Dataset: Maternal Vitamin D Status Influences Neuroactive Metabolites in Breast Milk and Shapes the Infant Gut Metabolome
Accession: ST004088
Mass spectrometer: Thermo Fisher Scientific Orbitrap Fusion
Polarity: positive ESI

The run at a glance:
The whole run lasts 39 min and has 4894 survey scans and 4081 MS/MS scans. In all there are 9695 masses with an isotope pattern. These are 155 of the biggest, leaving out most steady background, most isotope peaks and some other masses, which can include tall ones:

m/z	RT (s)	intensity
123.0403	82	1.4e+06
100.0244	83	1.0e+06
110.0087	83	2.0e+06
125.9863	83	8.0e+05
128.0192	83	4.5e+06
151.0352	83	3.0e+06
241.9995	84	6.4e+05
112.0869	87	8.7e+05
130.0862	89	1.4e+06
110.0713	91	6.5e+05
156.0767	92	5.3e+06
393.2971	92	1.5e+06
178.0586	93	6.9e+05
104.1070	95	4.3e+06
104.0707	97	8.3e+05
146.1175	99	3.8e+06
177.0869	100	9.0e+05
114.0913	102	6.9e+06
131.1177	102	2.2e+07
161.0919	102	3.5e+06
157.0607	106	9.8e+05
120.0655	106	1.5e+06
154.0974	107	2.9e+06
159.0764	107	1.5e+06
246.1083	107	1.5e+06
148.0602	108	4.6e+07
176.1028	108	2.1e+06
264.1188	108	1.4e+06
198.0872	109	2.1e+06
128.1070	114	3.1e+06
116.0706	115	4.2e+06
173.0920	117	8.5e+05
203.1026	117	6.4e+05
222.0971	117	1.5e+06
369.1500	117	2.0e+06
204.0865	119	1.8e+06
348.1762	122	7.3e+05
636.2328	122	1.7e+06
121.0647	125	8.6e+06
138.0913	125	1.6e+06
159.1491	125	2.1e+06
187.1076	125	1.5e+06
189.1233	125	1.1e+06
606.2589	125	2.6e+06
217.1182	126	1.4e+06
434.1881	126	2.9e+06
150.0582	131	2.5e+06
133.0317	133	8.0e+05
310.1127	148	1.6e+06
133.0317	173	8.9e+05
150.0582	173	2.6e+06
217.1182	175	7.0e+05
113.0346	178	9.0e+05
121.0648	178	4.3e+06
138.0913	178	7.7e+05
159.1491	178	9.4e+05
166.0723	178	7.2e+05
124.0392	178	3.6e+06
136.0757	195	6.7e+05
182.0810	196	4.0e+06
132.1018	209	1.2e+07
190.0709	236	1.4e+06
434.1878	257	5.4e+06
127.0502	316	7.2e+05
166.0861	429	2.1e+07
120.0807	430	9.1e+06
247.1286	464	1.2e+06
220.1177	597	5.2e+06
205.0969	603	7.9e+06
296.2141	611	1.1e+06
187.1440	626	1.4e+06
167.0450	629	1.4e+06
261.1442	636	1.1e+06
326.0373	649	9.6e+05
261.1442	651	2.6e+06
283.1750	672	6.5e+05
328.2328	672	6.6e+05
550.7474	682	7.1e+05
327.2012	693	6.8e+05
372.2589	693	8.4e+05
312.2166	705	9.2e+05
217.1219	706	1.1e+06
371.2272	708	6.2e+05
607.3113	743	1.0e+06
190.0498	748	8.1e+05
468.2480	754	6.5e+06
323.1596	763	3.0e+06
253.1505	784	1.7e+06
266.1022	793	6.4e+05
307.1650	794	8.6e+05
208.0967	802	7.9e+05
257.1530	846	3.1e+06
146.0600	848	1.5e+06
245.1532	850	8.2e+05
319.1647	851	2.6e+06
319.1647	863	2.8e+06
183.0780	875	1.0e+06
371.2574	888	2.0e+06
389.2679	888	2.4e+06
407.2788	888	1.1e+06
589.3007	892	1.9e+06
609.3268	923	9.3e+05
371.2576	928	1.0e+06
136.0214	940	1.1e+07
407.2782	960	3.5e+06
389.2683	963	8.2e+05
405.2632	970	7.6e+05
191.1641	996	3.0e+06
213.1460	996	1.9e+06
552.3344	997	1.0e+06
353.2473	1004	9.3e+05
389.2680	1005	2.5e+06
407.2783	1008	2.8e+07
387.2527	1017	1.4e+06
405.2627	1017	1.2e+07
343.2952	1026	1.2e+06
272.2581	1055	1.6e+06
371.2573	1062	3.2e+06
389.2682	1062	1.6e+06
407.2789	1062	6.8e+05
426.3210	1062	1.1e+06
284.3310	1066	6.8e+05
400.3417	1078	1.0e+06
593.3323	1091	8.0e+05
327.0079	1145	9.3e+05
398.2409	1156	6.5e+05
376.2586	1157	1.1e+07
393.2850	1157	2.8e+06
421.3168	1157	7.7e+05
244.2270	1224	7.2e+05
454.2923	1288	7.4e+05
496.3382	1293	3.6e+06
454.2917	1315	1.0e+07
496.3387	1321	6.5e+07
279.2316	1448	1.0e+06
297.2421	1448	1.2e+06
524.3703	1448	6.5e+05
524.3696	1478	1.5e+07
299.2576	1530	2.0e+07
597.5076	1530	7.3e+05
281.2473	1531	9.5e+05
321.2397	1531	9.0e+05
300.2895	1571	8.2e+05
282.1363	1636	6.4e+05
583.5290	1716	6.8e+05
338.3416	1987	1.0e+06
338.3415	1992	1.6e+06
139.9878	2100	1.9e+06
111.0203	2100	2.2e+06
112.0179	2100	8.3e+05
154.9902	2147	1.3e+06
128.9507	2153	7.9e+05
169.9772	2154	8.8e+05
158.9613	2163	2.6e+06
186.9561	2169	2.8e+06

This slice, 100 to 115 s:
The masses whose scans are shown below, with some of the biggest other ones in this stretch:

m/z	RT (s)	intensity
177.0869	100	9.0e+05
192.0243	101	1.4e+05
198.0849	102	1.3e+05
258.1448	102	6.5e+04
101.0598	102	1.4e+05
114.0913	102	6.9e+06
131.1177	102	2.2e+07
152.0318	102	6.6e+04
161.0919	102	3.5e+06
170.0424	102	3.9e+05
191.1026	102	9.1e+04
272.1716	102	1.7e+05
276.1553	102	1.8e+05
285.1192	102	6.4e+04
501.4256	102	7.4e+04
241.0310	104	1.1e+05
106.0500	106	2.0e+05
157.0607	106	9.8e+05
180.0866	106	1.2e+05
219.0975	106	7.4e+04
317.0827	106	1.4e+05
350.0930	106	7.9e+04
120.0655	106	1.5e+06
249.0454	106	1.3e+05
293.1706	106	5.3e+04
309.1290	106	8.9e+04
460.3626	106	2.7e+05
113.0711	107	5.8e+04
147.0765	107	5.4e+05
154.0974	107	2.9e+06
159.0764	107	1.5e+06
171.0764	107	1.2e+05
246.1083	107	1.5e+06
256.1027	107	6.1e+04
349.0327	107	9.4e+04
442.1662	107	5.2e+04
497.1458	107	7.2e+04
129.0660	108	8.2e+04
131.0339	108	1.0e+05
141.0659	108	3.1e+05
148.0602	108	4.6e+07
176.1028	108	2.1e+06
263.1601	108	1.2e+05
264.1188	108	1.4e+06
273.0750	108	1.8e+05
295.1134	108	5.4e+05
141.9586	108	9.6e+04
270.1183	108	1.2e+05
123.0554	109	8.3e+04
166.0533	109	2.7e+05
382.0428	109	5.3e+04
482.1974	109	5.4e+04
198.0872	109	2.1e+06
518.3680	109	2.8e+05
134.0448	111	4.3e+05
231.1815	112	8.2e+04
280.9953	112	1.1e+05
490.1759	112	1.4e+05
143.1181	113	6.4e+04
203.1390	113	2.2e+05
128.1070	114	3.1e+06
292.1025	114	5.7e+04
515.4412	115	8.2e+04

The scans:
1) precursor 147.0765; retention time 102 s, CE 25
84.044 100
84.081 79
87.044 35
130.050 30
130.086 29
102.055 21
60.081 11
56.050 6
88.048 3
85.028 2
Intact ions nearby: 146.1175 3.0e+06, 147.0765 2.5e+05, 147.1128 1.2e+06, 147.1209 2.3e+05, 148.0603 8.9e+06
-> [M+H]+ of C5H10N2O3. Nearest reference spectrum Glutamine, N=C(O)CCC(N)C(=O)O; the fit is partial, so an isomer is as likely. Compound class: Organic acids and derivatives / Carboxylic acids and derivatives.
Annotated peaks:
56.050: C3H6N+ (loss of C2H5NO3)
84.044: C4H6NO+ (loss of CH5NO2)
85.028: C4H5O2+ (loss of CH6N2O)
102.055: C4H8NO2+ (loss of CH3NO)
130.050: C5H8NO3+ (loss of NH3)

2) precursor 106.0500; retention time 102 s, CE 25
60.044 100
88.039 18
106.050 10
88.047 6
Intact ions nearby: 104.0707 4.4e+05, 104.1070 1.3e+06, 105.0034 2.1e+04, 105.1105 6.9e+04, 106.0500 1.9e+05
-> Ion formula C3H8NO3+; adduct and structure open. Likely class: Carboxylic acids and derivatives.
Annotated peaks:
60.044: C2H6NO+ (loss of CH2O2)
88.039: C3H6NO2+ (loss of H2O)
106.050: C3H8NO3+ precursor

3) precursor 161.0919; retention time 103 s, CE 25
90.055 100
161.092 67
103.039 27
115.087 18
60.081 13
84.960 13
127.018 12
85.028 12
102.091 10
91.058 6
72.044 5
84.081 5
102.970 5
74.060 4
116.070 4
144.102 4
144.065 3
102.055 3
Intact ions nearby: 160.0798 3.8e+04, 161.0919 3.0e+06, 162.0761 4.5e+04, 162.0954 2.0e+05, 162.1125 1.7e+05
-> C6H13N2O3+; most likely C6H12N2O3 as [M+H]+. No structure assigned. Likely class: Carboxylic acids and derivatives.
Annotated peaks:
60.081: C3H10N+
72.044: C3H6NO+ (loss of C3H7NO2)
74.060: C3H8NO+ (loss of C3H5NO2)
84.081: C5H10N+ (loss of CH3NO3)
85.028: C4H5O2+ (loss of C2H8N2O)
90.055: C3H8NO2+ (loss of C3H5NO)
102.091: C5H12NO+ (loss of CHNO2)
103.039: C4H7O3+ (loss of C2H6N2)
115.087: C5H11N2O+ (loss of CH2O2)
116.070: C5H10NO2+ (loss of CH3NO)
161.092: C6H13N2O3+ precursor
Chance of each structure for C6H12N2O3 [M+H]+:
0.21 alanyl-L-alanine, CC(N)C(=O)NC(C)C(=O)O
0.14 beta-Ala-Ala, CC(NC(=O)CCN)C(=O)O
0.65 other

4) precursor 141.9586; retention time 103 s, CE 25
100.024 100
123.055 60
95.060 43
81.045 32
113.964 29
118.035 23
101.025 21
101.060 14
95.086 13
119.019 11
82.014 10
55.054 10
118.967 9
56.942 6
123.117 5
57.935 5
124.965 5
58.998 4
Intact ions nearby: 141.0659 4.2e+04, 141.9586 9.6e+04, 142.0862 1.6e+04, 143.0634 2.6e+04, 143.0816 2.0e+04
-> Losses from the precursor: CO to 113.964.

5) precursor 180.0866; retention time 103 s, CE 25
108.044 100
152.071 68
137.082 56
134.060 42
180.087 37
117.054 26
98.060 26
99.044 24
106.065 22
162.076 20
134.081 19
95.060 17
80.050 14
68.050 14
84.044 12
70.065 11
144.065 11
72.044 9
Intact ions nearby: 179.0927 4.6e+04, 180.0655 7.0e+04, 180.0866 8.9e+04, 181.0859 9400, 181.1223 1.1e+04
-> C6H14NO5+; most likely C6H13NO5 as [M+H]+. No structure assigned.
Annotated peaks:
68.050: C4H6N+
70.065: C4H8N+
72.044: C3H6NO+
80.050: C5H6N+
84.044: C4H6NO+
98.060: C5H8NO+
99.044: C5H7O2+
108.044: C6H6NO+
117.054: C5H9O3+ (loss of CH5NO2)
134.081: C5H12NO3+ (loss of CH2O2)
144.065: C6H10NO3+ (loss of 2 H2O)
162.076: C6H12NO4+ (loss of H2O)
180.087: C6H14NO5+ precursor
Chance of each structure for C6H13NO5 [M+H]+:
0.04 5-[(1S)-1,2-dihydroxyethyl]pyrrolidine-2,3,4-triol, OCC(O)C1NC(O)C(O)C1O
0.04 Glucosamine, NC1C(O)OC(CO)C(O)C1O
0.04 Nojirimycin, OCC1NC(O)C(O)C(O)C1O
0.03 2-amino-3,4,5,6-tetrahydroxyhexanal, NC(C=O)C(O)C(O)C(O)CO
0.85 other

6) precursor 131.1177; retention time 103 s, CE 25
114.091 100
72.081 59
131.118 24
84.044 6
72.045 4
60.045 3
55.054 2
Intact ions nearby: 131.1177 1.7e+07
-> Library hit: N-acetylputrescine; C6H14N2O; [M+H]+; CC(=O)NCCCCN. Compound class: Carboximidic acids and derivatives.
Annotated peaks:
55.054: C4H7+ (loss of C2H8N2O)
60.045: C2H6NO+ (loss of C4H9N)
72.045: C3H6NO+ (loss of C3H9N)
72.081: C4H10N+ (loss of C2H5NO)
114.091: C6H12NO+ (loss of NH3)
131.118: C6H15N2O+ precursor

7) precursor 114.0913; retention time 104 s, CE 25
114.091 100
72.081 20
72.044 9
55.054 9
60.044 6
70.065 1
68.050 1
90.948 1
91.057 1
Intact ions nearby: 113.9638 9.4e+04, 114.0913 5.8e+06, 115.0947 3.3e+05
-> Appears at about the same time as scan 6, and the two masses fit one molecule, C6H14N2O, as [M+H]+ there and [M+H-NH3]+ here. So this ion is probably C6H12NO+.
Annotated peaks:
55.054: C4H7+ (loss of C2H5NO)
60.044: C2H6NO+ (loss of C4H6)
70.065: C4H8N+ (loss of C2H4O)
72.044: C3H6NO+ (loss of C3H6)
72.081: C4H10N+ (loss of C2H2O)
114.091: C6H12NO+ precursor

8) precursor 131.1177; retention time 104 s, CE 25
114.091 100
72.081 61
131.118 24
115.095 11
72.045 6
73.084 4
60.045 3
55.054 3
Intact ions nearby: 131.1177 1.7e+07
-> [M+H]+ of N-acetylputrescine (C6H14N2O); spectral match. C(N)CCCNC(C)=O. (Organic acids and derivatives / Carboximidic acids and derivatives).
Annotated peaks:
55.054: C4H7+ (loss of C2H8N2O)
60.045: C2H6NO+ (loss of C4H9N)
72.045: C3H6NO+ (loss of C3H9N)
72.081: C4H10N+ (loss of C2H5NO)
114.091: C6H12NO+ (loss of NH3)
131.118: C6H15N2O+ precursor

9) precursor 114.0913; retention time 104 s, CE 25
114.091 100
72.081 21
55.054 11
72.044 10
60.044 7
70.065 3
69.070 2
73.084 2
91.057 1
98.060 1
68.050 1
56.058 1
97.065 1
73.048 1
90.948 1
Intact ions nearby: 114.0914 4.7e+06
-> Appears at about the same time as scan 6, and the two masses fit one molecule, C6H14N2O, as [M+H]+ there and [M+H-NH3]+ here. That would make the ion C6H12NO+.
Annotated peaks:
55.054: C4H7+ (loss of C2H5NO)
60.044: C2H6NO+ (loss of C4H6)
69.070: C5H9+ (loss of CH3NO)
70.065: C4H8N+ (loss of C2H4O)
72.044: C3H6NO+ (loss of C3H6)
72.081: C4H10N+ (loss of C2H2O)
98.060: C5H8NO+ (loss of CH4)
114.091: C6H12NO+ precursor

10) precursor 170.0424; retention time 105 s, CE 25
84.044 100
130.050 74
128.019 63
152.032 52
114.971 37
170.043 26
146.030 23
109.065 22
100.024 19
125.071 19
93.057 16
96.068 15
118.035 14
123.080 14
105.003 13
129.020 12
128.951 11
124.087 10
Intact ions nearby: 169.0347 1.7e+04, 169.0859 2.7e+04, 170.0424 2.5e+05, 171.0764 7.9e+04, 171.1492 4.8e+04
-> Tentatively glutamic acid, NC(CCC(=O)O)C(=O)O (C5H9NO4, [M+Na]+).

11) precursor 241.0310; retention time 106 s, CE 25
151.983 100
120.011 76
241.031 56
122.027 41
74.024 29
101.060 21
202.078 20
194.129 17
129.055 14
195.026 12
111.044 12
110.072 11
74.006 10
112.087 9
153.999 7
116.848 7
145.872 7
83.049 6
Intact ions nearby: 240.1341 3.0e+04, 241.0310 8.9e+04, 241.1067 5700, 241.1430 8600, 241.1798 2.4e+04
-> [M+H]+ of C6H12N2O4S2. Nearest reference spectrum Cystine, NC(CSSCC(N)C(=O)O)C(=O)O; the fit is partial, so an isomer is as likely. Belongs to Organic acids and derivatives > Carboxylic acids and derivatives.
Annotated peaks:
74.006: C2H4NS+
74.024: C2H4NO2+
120.011: C3H6NO2S+
122.027: C3H8NO2S+
151.983: C3H6NO2S2+ (loss of C3H7NO2)
153.999: C3H8NO2S2+ (loss of C3H5NO2)
195.026: C5H11N2O2S2+ (loss of CH2O2)
241.031: C6H13N2O4S2+ precursor

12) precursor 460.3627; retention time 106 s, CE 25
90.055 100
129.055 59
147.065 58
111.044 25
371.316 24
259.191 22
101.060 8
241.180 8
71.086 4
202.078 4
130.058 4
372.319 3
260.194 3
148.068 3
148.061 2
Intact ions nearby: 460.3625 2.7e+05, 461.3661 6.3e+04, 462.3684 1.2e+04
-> Formula candidates: C25H50NO6+ 0.83. Under C25H50NO6+: fragment formulas: 371.316 C22H43O4+, 259.191 C14H27O4+, 241.180 C14H25O3+, 147.065 C6H11O4+, 129.055 C6H9O3+, 111.044 C6H7O2+, 101.060 C5H9O2+, 71.086 C5H11+.

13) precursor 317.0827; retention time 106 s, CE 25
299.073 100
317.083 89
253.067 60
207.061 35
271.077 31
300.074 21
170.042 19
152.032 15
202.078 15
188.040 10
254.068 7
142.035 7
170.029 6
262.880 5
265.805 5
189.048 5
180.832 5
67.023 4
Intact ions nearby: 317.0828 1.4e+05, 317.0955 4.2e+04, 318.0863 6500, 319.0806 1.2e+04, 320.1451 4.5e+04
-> Losses from the precursor: H2O to 299.073, CH2O2 to 271.077, CH2O2 + H2O to 253.067.

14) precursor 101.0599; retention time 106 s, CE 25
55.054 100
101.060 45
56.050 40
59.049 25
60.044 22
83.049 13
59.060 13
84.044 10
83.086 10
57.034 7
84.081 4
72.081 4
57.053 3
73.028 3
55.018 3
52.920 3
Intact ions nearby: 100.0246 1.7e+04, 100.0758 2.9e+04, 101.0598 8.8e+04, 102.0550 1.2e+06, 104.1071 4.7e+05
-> C5H9O2+; most likely C5H8O2 as [M+H]+. No structure assigned.
Annotated peaks:
55.054: C4H7+ (loss of CH2O2)
57.034: C3H5O+ (loss of C2H4O)
59.049: C3H7O+ (loss of C2H2O)
83.049: C5H7O+ (loss of H2O)
101.060: C5H9O2+ precursor
Chance of each structure for C5H8O2 [M+H]+:
0.48 5-valerolactone, O=C1CCCCO1
0.05 4-pentenoic acid, C=CCCC(=O)O
0.05 Gamma-Valerolactone, CC1CCC(=O)O1
0.03 Glutaraldehyde, O=CCCCC=O
0.39 other

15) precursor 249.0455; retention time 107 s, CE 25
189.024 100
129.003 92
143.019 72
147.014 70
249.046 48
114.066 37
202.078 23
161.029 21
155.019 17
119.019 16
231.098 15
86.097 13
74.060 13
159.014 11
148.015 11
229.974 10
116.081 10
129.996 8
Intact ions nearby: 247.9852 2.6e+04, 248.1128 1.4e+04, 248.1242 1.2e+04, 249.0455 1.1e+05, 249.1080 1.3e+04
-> Losses from the precursor: C2H4O2 to 189.024.

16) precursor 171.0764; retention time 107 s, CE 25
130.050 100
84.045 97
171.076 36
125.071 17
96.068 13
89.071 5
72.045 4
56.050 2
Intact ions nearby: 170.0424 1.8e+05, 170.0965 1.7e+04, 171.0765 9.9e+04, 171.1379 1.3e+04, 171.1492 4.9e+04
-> Tentatively Aceglutamide, CC(=O)NC(CCC(N)=O)C(=O)O (C7H12N2O4, [M+H-H2O]+). Likely class: Carboxylic acids and derivatives.
Annotated peaks:
72.045: C3H6NO+ (loss of C4H5NO2)
84.045: C4H6NO+ (loss of C3H5NO2)
89.071: C3H9N2O+ (loss of C4H2O2)
125.071: C6H9N2O+ (loss of CH2O2)
130.050: C5H8NO3+ (loss of C2H3N)
171.076: C7H11N2O3+ precursor
Chance of each structure for C7H12N2O4 [M+H-H2O]+:
0.56 Aceglutamide, CC(=O)NC(CCC(N)=O)C(=O)O
0.44 other

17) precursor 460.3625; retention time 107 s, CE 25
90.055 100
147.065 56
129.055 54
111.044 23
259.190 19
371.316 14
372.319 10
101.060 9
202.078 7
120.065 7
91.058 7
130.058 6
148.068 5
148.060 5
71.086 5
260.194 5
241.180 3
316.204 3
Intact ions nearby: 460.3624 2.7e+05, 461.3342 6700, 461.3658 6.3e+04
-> Formula candidates: C25H50NO6+ 0.73. Under C25H50NO6+: peaks explained: 371.316 C22H43O4+, 259.190 C14H27O4+, 147.065 C6H11O4+, 129.055 C6H9O3+, 111.044 C6H7O2+, 101.060 C5H9O2+, 71.086 C5H11+.

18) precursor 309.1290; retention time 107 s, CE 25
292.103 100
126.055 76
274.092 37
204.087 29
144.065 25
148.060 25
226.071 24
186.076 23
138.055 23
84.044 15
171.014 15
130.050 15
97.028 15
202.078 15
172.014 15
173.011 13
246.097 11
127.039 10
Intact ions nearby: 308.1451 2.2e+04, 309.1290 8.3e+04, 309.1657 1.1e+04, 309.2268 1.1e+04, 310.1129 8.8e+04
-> Ion formula C11H21N2O8+; adduct and structure open.
Annotated peaks:
84.044: C4H6NO+
97.028: C5H5O2+
126.055: C6H8NO2+
127.039: C6H7O3+
130.050: C5H8NO3+
138.055: C7H8NO2+
144.065: C6H10NO3+
148.060: C5H10NO4+
186.076: C8H12NO4+
204.087: C8H14NO5+
226.071: C10H12NO5+
246.097: C10H16NO6+ (loss of CH5NO2)
274.092: C11H16NO7+ (loss of H2O + NH3)
292.103: C11H18NO8+ (loss of NH3)
Chance of each structure for C11H20N2O8 [M+H]+:
0.10 Tn Antigen, CC(=O)NC1C(OCC(N)C(=O)O)OC(CO)C(O)C1O
0.90 other

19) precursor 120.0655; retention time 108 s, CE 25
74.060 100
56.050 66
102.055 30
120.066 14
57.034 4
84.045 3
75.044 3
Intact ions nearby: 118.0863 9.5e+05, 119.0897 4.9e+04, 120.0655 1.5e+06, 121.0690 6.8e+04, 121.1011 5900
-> C4H10NO3+; most likely C4H9NO3 as [M+H]+. No structure assigned. Likely class: Carboxylic acids and derivatives.
Annotated peaks:
56.050: C3H6N+ (loss of CH2O2 + H2O)
57.034: C3H5O+ (loss of CH5NO2)
74.060: C3H8NO+ (loss of CH2O2)
102.055: C4H8NO2+ (loss of H2O)
120.066: C4H10NO3+ precursor
Chance of each structure for C4H9NO3 [M+H]+:
0.16 threonine, CC(O)C(N)C(=O)O
0.84 other

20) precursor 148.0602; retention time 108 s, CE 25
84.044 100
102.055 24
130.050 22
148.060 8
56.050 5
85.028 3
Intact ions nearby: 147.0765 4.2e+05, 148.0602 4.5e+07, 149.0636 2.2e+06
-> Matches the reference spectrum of glutamic acid. Formula C5H9NO4, ion [M+H]+, structure NC(CCC(=O)O)C(=O)O. Compound class: Organic acids and derivatives > Carboxylic acids and derivatives.
Annotated peaks:
56.050: C3H6N+ (loss of C2H4O4)
84.044: C4H6NO+ (loss of CH2O2 + H2O)
85.028: C4H5O2+ (loss of CH5NO2)
102.055: C4H8NO2+ (loss of CH2O2)
130.050: C5H8NO3+ (loss of H2O)
148.060: C5H10NO4+ precursor

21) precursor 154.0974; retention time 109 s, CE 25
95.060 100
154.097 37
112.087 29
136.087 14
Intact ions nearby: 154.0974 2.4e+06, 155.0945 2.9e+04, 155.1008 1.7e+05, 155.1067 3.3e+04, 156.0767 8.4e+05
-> C7H11N3O, seen as [M+H]+. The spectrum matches N-Acetylhistamine, CC(O)=NCCc1cnc[nH]1 (MSI level 2). Belongs to Organic acids and derivatives / Carboxylic acids and derivatives.
Annotated peaks:
95.060: C5H7N2+ (loss of C2H5NO)
112.087: C5H10N3+ (loss of C2H2O)
136.087: C7H10N3+ (loss of H2O)
154.097: C7H12N3O+ precursor

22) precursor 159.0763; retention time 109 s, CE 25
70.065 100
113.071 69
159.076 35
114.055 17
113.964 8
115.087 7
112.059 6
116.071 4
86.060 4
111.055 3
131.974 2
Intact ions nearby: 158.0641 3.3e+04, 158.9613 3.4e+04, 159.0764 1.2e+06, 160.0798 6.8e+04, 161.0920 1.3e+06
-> Ion formula C6H11N2O3+; adduct and structure open. Likely class: Carboxylic acids and derivatives.
Annotated peaks:
70.065: C4H8N+ (loss of C2H3NO3)
86.060: C4H8NO+ (loss of C2H3NO2)
113.071: C5H9N2O+ (loss of CH2O2)
114.055: C5H8NO2+ (loss of CH3NO)
115.087: C5H11N2O+ (loss of CO2)
116.071: C5H10NO2+ (loss of HNCO)
159.076: C6H11N2O3+ precursor

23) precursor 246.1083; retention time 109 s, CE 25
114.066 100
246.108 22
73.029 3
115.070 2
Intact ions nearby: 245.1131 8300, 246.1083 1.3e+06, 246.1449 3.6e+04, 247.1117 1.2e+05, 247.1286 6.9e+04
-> C9H16N3O5+; most likely C9H15N3O5 as [M+H]+. No structure assigned. This scan alone may not settle the call.
Annotated peaks:
114.066: C4H8N3O+
246.108: C9H16N3O5+ precursor

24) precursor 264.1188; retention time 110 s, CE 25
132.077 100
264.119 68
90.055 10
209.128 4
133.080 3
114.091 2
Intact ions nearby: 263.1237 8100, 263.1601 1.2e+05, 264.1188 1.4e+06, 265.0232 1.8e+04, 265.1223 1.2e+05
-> C9H18N3O6+; most likely C9H17N3O6 as [M+H]+. No structure assigned. Likely class: Carboxylic acids and derivatives.
Annotated peaks:
90.055: C3H8NO2+
132.077: C4H10N3O2+
264.119: C9H18N3O6+ precursor
Chance of each structure for C9H17N3O6 [M+H]+:
0.50 Creatine riboside, CN(CC(=O)O)C(N)=NC1OC(CO)C(O)C1O
0.03 CN(CC(=O)OC1OCC(O)C(O)C1O)C(=N)N (in silico)
0.47 other

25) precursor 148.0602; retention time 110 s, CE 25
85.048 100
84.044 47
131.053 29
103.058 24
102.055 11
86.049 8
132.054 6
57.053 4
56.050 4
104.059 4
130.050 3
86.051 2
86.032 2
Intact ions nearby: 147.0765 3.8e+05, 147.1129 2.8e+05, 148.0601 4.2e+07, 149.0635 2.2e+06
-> Ion formula C5H10NO4+; adduct and structure open. Much of the strong signal is not assigned to this ion.

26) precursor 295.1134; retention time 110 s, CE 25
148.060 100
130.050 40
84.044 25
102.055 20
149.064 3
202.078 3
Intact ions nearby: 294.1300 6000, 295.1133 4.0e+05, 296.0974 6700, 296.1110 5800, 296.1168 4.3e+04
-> Appears at about the same time as scan 20, and the two masses fit one molecule, C5H9NO4, as [M+H]+ there and [2M+H]+ here. That would make the ion C10H19N2O8+.
Annotated peaks:
84.044: C4H6NO+
102.055: C4H8NO2+
130.050: C5H8NO3+
148.060: C5H10NO4+

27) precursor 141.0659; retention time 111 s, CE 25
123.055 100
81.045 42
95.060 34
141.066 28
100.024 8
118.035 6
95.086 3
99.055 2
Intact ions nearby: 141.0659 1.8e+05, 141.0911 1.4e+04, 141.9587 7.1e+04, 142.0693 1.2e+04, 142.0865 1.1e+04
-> Tentatively imidazole propionate, O=C(O)CCc1c[nH]cn1 (C6H8N2O2, [M+H]+). Likely class: Azoles.
Annotated peaks:
81.045: C4H5N2+ (loss of C2H4O2)
95.060: C5H7N2+ (loss of CH2O2)
123.055: C6H7N2O+ (loss of H2O)
141.066: C6H9N2O2+ precursor
Chance of each structure for C6H8N2O2 [M+H]+:
0.53 imidazole propionate, O=C(O)CCc1c[nH]cn1
0.05 2-(1,2-dihydropyrazin-2-yl)acetic acid, O=C(O)CC1C=NC=CN1
0.42 other

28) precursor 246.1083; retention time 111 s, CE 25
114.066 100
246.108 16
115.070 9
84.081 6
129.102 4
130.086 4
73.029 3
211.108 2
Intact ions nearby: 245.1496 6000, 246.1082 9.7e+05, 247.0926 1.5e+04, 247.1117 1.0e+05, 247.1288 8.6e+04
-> C9H16N3O5+; most likely C9H15N3O5 as [M+H]+. No structure assigned. This scan alone may not settle the call.
Annotated peaks:
84.081: C5H10N+
114.066: C4H8N3O+
246.108: C9H16N3O5+ precursor

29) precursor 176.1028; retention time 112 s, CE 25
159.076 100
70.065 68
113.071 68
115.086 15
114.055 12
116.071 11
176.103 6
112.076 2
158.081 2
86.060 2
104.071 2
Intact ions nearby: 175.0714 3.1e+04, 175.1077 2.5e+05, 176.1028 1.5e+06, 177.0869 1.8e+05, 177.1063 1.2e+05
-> Citrulline, C6H13N3O3, [M+H]+, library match (level 2). SMILES N=C(O)NCCCC(N)C(=O)O. Class: Carboxylic acids and derivatives.
Annotated peaks:
70.065: C4H8N+
86.060: C4H8NO+ (loss of C2H6N2O2)
113.071: C5H9N2O+ (loss of CH5NO2)
114.055: C5H8NO2+ (loss of CH6N2O)
115.086: C5H11N2O+ (loss of CH3NO2)
116.071: C5H10NO2+ (loss of CH4N2O)
159.076: C6H11N2O3+ (loss of NH3)
176.103: C6H14N3O3+ precursor

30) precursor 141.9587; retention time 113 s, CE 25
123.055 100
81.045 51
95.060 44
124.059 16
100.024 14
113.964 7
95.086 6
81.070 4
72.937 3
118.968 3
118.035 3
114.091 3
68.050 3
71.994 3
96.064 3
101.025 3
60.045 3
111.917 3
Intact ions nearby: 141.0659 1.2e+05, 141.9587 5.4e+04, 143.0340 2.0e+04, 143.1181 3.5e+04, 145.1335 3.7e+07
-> Likely inorganic or metal-containing ion. This scan alone may not settle the call.

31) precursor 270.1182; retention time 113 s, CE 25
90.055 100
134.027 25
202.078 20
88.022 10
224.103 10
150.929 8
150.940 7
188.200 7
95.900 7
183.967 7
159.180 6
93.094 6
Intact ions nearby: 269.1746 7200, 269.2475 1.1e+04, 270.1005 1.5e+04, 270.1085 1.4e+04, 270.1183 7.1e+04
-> Losses from the precursor: C6H12O6 to 90.055. Small ions: 90.055 C3H8NO2+. Formula candidates: C9H20NO8+ 0.10.

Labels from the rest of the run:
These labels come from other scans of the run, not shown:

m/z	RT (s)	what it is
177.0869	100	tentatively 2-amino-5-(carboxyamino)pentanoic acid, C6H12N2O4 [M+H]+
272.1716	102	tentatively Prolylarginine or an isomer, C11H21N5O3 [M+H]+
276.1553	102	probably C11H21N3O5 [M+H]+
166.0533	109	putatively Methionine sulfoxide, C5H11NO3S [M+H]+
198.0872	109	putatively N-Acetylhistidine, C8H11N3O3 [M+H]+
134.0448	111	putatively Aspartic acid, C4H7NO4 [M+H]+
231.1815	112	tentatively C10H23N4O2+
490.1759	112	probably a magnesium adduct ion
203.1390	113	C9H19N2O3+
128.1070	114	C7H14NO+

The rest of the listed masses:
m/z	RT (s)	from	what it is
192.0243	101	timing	probably [M+2Na-H]+ of the molecule that gives 170.0424 (tentatively glutamic acid)
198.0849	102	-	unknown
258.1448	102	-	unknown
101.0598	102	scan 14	probably C5H8O2 [M+H]+
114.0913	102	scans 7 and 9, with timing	probably [M+H-NH3]+ of the molecule that gives 131.1177 (putatively N-acetylputrescine)
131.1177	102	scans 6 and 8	putatively N-acetylputrescine, C6H14N2O [M+H]+
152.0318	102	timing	probably an in-source fragment of the molecule that gives 170.0424 (tentatively glutamic acid)
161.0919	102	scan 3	probably C6H12N2O3 [M+H]+
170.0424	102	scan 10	tentatively glutamic acid, C5H9NO4 [M+Na]+
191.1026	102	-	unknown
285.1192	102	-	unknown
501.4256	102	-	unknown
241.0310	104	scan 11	tentatively Cystine or an isomer, C6H12N2O4S2 [M+H]+
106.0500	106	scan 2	C3H8NO3+
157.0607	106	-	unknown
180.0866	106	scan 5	probably C6H13NO5 [M+H]+
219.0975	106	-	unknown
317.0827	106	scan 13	unknown
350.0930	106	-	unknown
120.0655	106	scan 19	probably C4H9NO3 [M+H]+
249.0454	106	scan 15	unknown
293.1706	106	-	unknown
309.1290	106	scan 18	C11H21N2O8+
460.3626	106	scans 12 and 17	unknown
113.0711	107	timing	probably an in-source fragment of the molecule that gives 176.1028 (putatively Citrulline)
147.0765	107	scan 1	tentatively Glutamine or an isomer, C5H10N2O3 [M+H]+
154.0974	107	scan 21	putatively N-Acetylhistamine, C7H11N3O [M+H]+
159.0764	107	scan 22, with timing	probably [M+H-NH3]+ of the molecule that gives 176.1028 (putatively Citrulline)
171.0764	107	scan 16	tentatively Aceglutamide, C7H12N2O4 [M+H-H2O]+
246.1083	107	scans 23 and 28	probably C9H15N3O5 [M+H]+
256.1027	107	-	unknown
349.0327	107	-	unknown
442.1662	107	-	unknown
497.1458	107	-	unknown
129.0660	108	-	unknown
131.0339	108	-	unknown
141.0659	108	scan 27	tentatively imidazole propionate, C6H8N2O2 [M+H]+
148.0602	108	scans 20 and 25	putatively glutamic acid, C5H9NO4 [M+H]+
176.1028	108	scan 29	putatively Citrulline, C6H13N3O3 [M+H]+
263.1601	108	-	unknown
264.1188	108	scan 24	probably C9H17N3O6 [M+H]+
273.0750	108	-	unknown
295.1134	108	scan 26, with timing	probably [2M+H]+ of the molecule that gives 148.0602 (putatively glutamic acid)
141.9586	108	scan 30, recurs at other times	probably an inorganic or metal-containing ion (perhaps background, or a peak's tail)
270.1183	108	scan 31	unknown
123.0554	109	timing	probably [M+H-H2O]+ of the molecule that gives 141.0659 (tentatively imidazole propionate)
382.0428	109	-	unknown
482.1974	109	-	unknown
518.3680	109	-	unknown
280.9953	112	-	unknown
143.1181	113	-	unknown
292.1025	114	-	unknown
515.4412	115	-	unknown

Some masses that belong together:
- At 102 s, 2 masses probably come from one molecule, putatively N-acetylputrescine (C6H14N2O): 131.1177 [M+H]+ and 114.0913 [M+H-NH3]+.
- At 102 s, 3 masses probably come from one molecule, tentatively glutamic acid (C5H9NO4): 170.0424 [M+Na]+, 192.0243 [M+2Na-H]+ and 152.0318 fragment.
- At 108 s, 2 masses probably come from one molecule, putatively glutamic acid (C5H9NO4): 148.0602 [M+H]+ and 295.1134 [2M+H]+.
- At 108 s, 3 masses probably come from one molecule, putatively Citrulline (C6H13N3O3): 176.1028 [M+H]+, 159.0764 [M+H-NH3]+ and 113.0711 fragment.
- At 108 s, 2 masses probably come from one molecule, tentatively imidazole propionate (C6H8N2O2): 141.0659 [M+H]+ and 123.0554 [M+H-H2O]+.